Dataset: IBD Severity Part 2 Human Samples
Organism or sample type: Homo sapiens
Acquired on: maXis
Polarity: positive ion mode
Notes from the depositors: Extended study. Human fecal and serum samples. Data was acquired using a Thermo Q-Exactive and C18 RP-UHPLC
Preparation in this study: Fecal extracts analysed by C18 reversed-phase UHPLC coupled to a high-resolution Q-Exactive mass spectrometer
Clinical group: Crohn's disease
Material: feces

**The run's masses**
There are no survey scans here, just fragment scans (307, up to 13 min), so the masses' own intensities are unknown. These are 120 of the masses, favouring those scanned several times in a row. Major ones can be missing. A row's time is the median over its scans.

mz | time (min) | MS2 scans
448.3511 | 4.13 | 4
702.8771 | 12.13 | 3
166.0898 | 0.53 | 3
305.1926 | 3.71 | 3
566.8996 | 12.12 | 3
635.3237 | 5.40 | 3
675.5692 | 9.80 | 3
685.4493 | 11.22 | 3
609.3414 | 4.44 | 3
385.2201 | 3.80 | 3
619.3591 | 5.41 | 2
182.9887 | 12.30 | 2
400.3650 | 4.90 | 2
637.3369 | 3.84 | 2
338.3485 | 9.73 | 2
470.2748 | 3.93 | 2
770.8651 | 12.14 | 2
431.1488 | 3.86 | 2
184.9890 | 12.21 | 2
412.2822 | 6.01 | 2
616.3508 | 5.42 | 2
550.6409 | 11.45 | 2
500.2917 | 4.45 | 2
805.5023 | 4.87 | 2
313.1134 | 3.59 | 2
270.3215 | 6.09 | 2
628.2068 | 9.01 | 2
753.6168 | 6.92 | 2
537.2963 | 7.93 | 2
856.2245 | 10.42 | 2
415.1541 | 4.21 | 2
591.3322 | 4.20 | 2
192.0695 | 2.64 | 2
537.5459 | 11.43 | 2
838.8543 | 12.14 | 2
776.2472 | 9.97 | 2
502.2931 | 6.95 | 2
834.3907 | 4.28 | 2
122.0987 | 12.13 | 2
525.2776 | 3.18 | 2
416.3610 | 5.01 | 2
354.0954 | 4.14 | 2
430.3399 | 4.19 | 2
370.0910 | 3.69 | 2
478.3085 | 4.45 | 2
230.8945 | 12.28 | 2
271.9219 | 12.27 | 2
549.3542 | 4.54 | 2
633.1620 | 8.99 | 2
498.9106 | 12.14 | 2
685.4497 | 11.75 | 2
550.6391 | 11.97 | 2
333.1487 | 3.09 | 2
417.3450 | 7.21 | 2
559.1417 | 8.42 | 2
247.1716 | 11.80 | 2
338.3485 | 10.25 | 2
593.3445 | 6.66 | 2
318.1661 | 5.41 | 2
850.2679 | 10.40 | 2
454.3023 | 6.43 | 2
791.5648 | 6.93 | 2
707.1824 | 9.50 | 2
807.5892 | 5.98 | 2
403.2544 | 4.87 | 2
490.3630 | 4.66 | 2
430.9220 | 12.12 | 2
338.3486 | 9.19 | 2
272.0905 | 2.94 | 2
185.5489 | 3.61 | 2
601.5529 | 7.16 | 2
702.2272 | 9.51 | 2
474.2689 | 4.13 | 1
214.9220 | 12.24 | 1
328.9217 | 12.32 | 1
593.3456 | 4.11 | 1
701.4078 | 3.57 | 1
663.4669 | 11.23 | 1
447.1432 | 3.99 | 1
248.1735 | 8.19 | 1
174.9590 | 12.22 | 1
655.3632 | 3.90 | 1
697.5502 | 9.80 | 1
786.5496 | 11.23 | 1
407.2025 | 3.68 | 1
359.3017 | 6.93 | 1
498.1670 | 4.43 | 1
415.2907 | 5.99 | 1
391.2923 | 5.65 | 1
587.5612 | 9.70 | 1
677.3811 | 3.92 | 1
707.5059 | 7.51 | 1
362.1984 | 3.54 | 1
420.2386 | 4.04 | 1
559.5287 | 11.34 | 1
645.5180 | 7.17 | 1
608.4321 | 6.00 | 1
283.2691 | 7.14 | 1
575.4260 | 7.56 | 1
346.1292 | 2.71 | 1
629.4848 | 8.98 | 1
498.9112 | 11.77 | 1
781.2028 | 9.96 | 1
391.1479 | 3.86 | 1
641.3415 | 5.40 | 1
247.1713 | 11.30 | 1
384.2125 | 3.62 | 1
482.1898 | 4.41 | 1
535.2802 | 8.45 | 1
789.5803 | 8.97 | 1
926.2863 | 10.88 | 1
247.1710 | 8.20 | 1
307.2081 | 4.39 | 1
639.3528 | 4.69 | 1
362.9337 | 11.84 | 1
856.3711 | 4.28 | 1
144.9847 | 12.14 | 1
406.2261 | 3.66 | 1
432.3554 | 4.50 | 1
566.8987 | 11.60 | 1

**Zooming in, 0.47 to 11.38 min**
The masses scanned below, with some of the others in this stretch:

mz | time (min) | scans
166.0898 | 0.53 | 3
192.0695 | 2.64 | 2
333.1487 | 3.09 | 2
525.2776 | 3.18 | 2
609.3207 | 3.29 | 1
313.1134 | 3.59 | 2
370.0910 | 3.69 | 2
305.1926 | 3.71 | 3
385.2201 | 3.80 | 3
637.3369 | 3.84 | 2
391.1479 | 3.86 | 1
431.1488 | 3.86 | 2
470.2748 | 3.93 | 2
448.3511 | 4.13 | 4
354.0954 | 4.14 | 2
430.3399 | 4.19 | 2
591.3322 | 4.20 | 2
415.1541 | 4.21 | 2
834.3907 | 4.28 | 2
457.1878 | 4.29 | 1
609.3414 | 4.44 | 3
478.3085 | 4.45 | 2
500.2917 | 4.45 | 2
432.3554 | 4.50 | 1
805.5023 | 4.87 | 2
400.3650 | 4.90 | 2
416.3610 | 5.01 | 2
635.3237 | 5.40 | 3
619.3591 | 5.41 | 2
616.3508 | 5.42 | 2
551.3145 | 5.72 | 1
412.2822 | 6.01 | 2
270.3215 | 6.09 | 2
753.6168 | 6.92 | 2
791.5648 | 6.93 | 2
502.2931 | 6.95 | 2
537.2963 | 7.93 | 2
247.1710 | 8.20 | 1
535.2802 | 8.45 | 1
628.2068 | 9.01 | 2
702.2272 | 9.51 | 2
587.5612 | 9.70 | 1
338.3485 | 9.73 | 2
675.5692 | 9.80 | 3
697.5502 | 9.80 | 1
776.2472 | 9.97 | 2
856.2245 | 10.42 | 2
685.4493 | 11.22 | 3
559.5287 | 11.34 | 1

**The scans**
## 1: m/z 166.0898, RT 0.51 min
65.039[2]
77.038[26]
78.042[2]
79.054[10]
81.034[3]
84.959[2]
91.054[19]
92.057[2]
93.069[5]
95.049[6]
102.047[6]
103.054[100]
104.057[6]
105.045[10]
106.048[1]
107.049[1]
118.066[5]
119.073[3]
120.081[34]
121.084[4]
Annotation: Tentatively Phenylalanine, NC(Cc1ccccc1)C(=O)O or a related isomer (C9H11NO2, [M+H]+).
Assigned peaks:
  77.038: C6H5+
  79.054: C6H7+
  91.054: C7H7+
  93.069: C7H9+
  95.049: C6H7O+
  103.054: C8H7+
  118.066: C8H8N+
  120.081: C8H10N+
Structure candidates for C9H11NO2 [M+H]+, most likely first:
  Phenylalanine, NC(Cc1ccccc1)C(=O)O 0.36
  not listed 0.64

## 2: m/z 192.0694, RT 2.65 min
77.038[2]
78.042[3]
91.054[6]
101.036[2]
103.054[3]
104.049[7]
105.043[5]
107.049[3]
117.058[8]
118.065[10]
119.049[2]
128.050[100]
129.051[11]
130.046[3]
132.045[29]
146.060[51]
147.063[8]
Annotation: Reads as calcium adduct ion (CaC7H12N4+).

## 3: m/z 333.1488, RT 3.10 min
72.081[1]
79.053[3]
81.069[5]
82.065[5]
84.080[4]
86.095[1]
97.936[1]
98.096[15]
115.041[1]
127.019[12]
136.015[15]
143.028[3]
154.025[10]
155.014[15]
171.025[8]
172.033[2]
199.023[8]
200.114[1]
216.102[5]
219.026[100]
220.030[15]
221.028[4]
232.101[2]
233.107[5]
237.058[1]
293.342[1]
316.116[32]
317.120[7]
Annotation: Tentatively Flecainide meta-O-dealkylated, O=C(NCC1CCCCN1)c1cc(O)ccc1OCC(F)(F)F or a related isomer (C15H19F3N2O3, [M+H]+).
Assigned peaks:
  81.069: C6H9+
  82.065: C5H8N+
  98.096: C6H12N+
  155.014: C7H4FO3+
  219.026: C9H6F3O3+
  316.116: C15H17F3NO3+

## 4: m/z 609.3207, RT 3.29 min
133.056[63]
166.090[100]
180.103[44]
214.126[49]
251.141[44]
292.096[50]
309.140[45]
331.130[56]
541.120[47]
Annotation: Best ion formula, uncertain: C26H46N6NaO9+. Another ion of the same compound would help confirm this.
Assigned peaks:
  180.103: C10H14NO2+

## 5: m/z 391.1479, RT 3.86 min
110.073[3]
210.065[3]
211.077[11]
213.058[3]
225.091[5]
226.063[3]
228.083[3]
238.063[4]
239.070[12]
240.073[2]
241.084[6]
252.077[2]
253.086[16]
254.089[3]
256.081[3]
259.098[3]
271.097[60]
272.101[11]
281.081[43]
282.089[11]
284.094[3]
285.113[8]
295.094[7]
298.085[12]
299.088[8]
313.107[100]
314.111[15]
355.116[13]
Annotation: Reads as metal adduct ion.

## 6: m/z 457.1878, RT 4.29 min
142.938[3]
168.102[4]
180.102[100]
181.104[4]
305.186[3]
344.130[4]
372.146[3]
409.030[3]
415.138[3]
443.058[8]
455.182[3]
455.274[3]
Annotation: Best ion formula, uncertain: C24H26N4NaO4+. Another ion of the same compound would help confirm this.
Assigned peaks:
  168.102: C9H14NO2+
  180.102: C10H14NO2+

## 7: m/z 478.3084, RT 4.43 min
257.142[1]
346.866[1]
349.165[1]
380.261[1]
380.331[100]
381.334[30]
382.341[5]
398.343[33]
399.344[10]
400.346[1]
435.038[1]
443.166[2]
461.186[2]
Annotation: Ion C27H45NO4P+, likely [M+H]+ of C27H44NO4P; structure open.
Assigned peaks:
  380.331: C27H42N+
  382.341: C27H44N+
  398.343: C27H44NO+
Structure candidates for C27H44NO4P [M+H]+, most likely first:
  CC1CCC2C(C)C3C(CC4C5CC=C6CC(OP(=O)(O)O)CCC6(C)C5CCC43C)N2C1 (in silico) 0.10
  CC1CCC2C(C)C3CCC4C(CC5C4CC=C4CC(OP(=O)(O)O)CCC45C)C3CN2C1 (in silico) 0.04
  not listed 0.86

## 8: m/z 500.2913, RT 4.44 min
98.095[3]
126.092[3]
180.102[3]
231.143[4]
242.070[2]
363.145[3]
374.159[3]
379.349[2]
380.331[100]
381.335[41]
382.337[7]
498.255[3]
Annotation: Elutes with scan 7, and the two masses fit one molecule, C27H44NO4P, as [M+H]+ there and [M+Na]+ here. That would make the ion C27H44NNaO4P+.

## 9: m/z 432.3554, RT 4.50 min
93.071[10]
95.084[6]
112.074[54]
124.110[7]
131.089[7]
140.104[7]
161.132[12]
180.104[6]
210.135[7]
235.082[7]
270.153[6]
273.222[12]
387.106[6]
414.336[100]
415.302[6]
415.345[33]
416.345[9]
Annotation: Tentatively CC1CNC2C(C)C3C(CC4C5CCC6CC(O)CCC6(C)C5CCC43C)OC2(O)C1 or a related isomer (C27H45NO3, [M+H]+).
Assigned peaks:
  93.071: C7H9+
  95.084: C7H11+
  112.074: C6H10NO+
  124.110: C8H14N+
  161.132: C12H17+
  273.222: C19H29O+
  414.336: C27H44NO2+
Structure candidates for C27H45NO3 [M+H]+, most likely first:
  CC1CNC2C(C)C3C(CC4C5CCC6CC(O)CCC6(C)C5CCC43C)OC2(O)C1 0.35
  CC1CNC2(CC1O)OC1CC3C4CCC5CC(O)CCC5(C)C4CCC3(C)C1C2C 0.06
  Peimine, CC1CCC2N(C1)CC1C3CC4C(CC(O)C5CC(O)CCC54C)C3CCC1C2(C)O 0.03
  not listed 0.56

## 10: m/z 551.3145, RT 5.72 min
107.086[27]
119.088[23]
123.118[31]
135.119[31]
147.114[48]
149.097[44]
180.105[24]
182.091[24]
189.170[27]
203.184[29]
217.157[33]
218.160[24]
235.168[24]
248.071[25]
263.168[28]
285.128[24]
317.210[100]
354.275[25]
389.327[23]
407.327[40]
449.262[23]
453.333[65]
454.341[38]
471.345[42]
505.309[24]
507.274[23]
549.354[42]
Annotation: Best ion formula, uncertain: C30H48O7P+.
Assigned peaks:
  107.086: C8H11+
  123.118: C9H15+
  147.114: C11H15+
  149.097: C10H13O+
  217.157: C15H21O+
  235.168: C15H23O2+
  285.128: C21H17O+
  317.210: C20H29O3+
  407.327: C29H43O+
  453.333: C30H45O3+
  471.345: C30H47O4+
Structure candidates for C30H47O7P [M+H]+, most likely first:
  CC1(C(=O)O)CCC2(C)CCC3(C)C(=CC(=O)C4C5(C)CCC(OP(=O)(O)O)C(C)(C)C5CCC43C)C2C1 0.40
  not listed 0.60

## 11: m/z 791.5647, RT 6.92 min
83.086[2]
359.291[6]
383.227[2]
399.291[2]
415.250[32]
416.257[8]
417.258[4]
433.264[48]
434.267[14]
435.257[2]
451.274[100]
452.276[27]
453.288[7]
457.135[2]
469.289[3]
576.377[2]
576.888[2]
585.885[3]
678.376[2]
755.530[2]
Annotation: The ion is C48H80KO6+. Another ion of the same compound would help confirm this. Some main peaks are unassigned, so the spectrum may be mixed.

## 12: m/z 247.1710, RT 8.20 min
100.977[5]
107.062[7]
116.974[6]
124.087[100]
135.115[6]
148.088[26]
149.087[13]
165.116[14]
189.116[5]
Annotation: Best ion formula, uncertain: C16H23O2+.
Assigned peaks:
  135.115: C10H15+

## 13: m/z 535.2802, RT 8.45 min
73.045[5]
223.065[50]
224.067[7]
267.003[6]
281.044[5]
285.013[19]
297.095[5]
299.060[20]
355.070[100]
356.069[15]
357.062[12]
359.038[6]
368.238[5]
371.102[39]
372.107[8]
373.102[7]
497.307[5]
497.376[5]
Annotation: Reads as siloxane background ion.

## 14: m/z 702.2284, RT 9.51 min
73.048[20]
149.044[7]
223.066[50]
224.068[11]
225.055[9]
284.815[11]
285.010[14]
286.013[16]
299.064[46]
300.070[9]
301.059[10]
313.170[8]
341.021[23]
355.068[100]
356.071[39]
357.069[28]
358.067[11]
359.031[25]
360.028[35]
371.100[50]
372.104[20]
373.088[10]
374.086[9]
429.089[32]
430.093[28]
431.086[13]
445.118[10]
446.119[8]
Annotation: Reads as siloxane background ion.

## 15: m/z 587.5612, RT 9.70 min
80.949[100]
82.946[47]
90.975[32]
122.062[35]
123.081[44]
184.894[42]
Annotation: Reads as inorganic or metal-containing ion.

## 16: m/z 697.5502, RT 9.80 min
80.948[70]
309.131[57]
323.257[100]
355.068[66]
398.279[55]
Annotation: Reads as inorganic or metal-containing ion. A better scan would help confirm this.

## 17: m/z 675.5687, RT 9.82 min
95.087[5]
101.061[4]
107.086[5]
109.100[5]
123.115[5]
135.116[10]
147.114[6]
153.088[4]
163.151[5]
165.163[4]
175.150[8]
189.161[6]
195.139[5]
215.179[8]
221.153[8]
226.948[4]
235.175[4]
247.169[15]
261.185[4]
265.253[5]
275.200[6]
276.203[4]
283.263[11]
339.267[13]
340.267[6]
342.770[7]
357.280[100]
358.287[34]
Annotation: Ion C42H75O6+, likely [M+H]+ of C42H74O6; structure open.
Assigned peaks:
  101.061: C5H9O2+
  107.086: C8H11+
  109.100: C8H13+
  123.115: C9H15+
  135.116: C10H15+
  147.114: C11H15+
  165.163: C12H21+
  189.161: C14H21+
  195.139: C12H19O2+
  215.179: C16H23+
  221.153: C14H21O2+
  247.169: C16H23O2+
  261.185: C17H25O2+
  265.253: C18H33O+
  275.200: C18H27O2+
  283.263: C18H35O2+
  339.267: C24H35O+
  357.280: C24H37O2+
Structure candidates for C42H74O6 [M+H]+, most likely first:
  CCCCCCC(O)CCCCCCCCCCC(=O)OC1CCC2(C)C(CCC3C2CC(O)C2(C)C(C(C)CCC(=O)O)CCC32)C1 (in silico) 0.08
  CCCCCCC(O)CCCCCCCCCCC(=O)OC1CCC2(C)C(C1)CC(O)C1C2CCC2(C)C(C(C)CCC(=O)O)CCC12 (in silico) 0.06
  not listed 0.86

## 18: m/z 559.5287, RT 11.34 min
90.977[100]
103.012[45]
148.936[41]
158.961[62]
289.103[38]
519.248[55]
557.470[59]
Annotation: Reads as inorganic or metal-containing ion. A better scan would help confirm this.

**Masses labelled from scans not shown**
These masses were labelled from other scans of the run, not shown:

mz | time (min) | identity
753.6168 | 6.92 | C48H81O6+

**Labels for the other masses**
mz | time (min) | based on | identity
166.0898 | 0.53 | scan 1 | tentatively Phenylalanine or an isomer, C9H11NO2 [M+H]+
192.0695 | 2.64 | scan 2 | probably a calcium adduct ion
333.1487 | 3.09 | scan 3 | tentatively Flecainide meta-O-dealkylated or an isomer, C15H19F3N2O3 [M+H]+
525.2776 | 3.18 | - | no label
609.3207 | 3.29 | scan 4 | tentatively C26H46N6NaO9+
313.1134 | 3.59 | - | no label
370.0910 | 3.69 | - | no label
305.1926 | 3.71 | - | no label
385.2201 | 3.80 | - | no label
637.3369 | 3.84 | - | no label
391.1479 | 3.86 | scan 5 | probably a metal adduct ion
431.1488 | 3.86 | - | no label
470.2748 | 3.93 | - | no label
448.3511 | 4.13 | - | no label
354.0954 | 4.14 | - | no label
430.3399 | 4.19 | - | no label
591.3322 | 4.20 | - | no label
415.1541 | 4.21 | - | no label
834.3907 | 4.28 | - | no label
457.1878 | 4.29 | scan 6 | tentatively C24H26N4NaO4+
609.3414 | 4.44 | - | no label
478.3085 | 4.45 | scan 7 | probably C27H44NO4P [M+H]+
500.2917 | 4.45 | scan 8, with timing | probably [M+Na]+ of the molecule that gives 478.3085 (C27H44NO4P)
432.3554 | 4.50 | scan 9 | tentatively CC1CNC2C(C)C3C(CC4C5CCC6CC(O)CCC6(C)C5CCC43C)OC2(O)C1 or an isomer, C27H45NO3 [M+H]+
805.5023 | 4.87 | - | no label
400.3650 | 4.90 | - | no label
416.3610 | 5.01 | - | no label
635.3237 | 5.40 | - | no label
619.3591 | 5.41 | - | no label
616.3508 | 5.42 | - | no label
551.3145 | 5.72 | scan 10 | tentatively C30H48O7P+
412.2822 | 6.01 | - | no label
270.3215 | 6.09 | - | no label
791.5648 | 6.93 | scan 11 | probably C48H80KO6+ (the spectrum may be mixed)
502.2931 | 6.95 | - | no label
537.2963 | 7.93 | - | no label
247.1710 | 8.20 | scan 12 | tentatively C16H23O2+
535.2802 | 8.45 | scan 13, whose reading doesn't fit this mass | no label
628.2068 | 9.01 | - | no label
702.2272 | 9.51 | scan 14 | probably a siloxane background ion
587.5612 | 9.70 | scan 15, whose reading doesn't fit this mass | no label
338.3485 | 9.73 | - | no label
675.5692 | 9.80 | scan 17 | probably C42H74O6 [M+H]+
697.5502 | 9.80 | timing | probably [M+Na]+ of the molecule that gives 675.5692 (C42H74O6)
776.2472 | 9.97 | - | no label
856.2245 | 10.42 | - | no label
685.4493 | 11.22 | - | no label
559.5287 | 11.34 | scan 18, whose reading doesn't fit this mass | no label

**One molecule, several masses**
- At 4.45 min, 2 masses probably come from one molecule, C27H44NO4P: 478.3085 [M+H]+ and 500.2917 [M+Na]+.
- At 9.80 min, 2 masses probably come from one molecule, C42H74O6: 675.5692 [M+H]+ and 697.5502 [M+Na]+.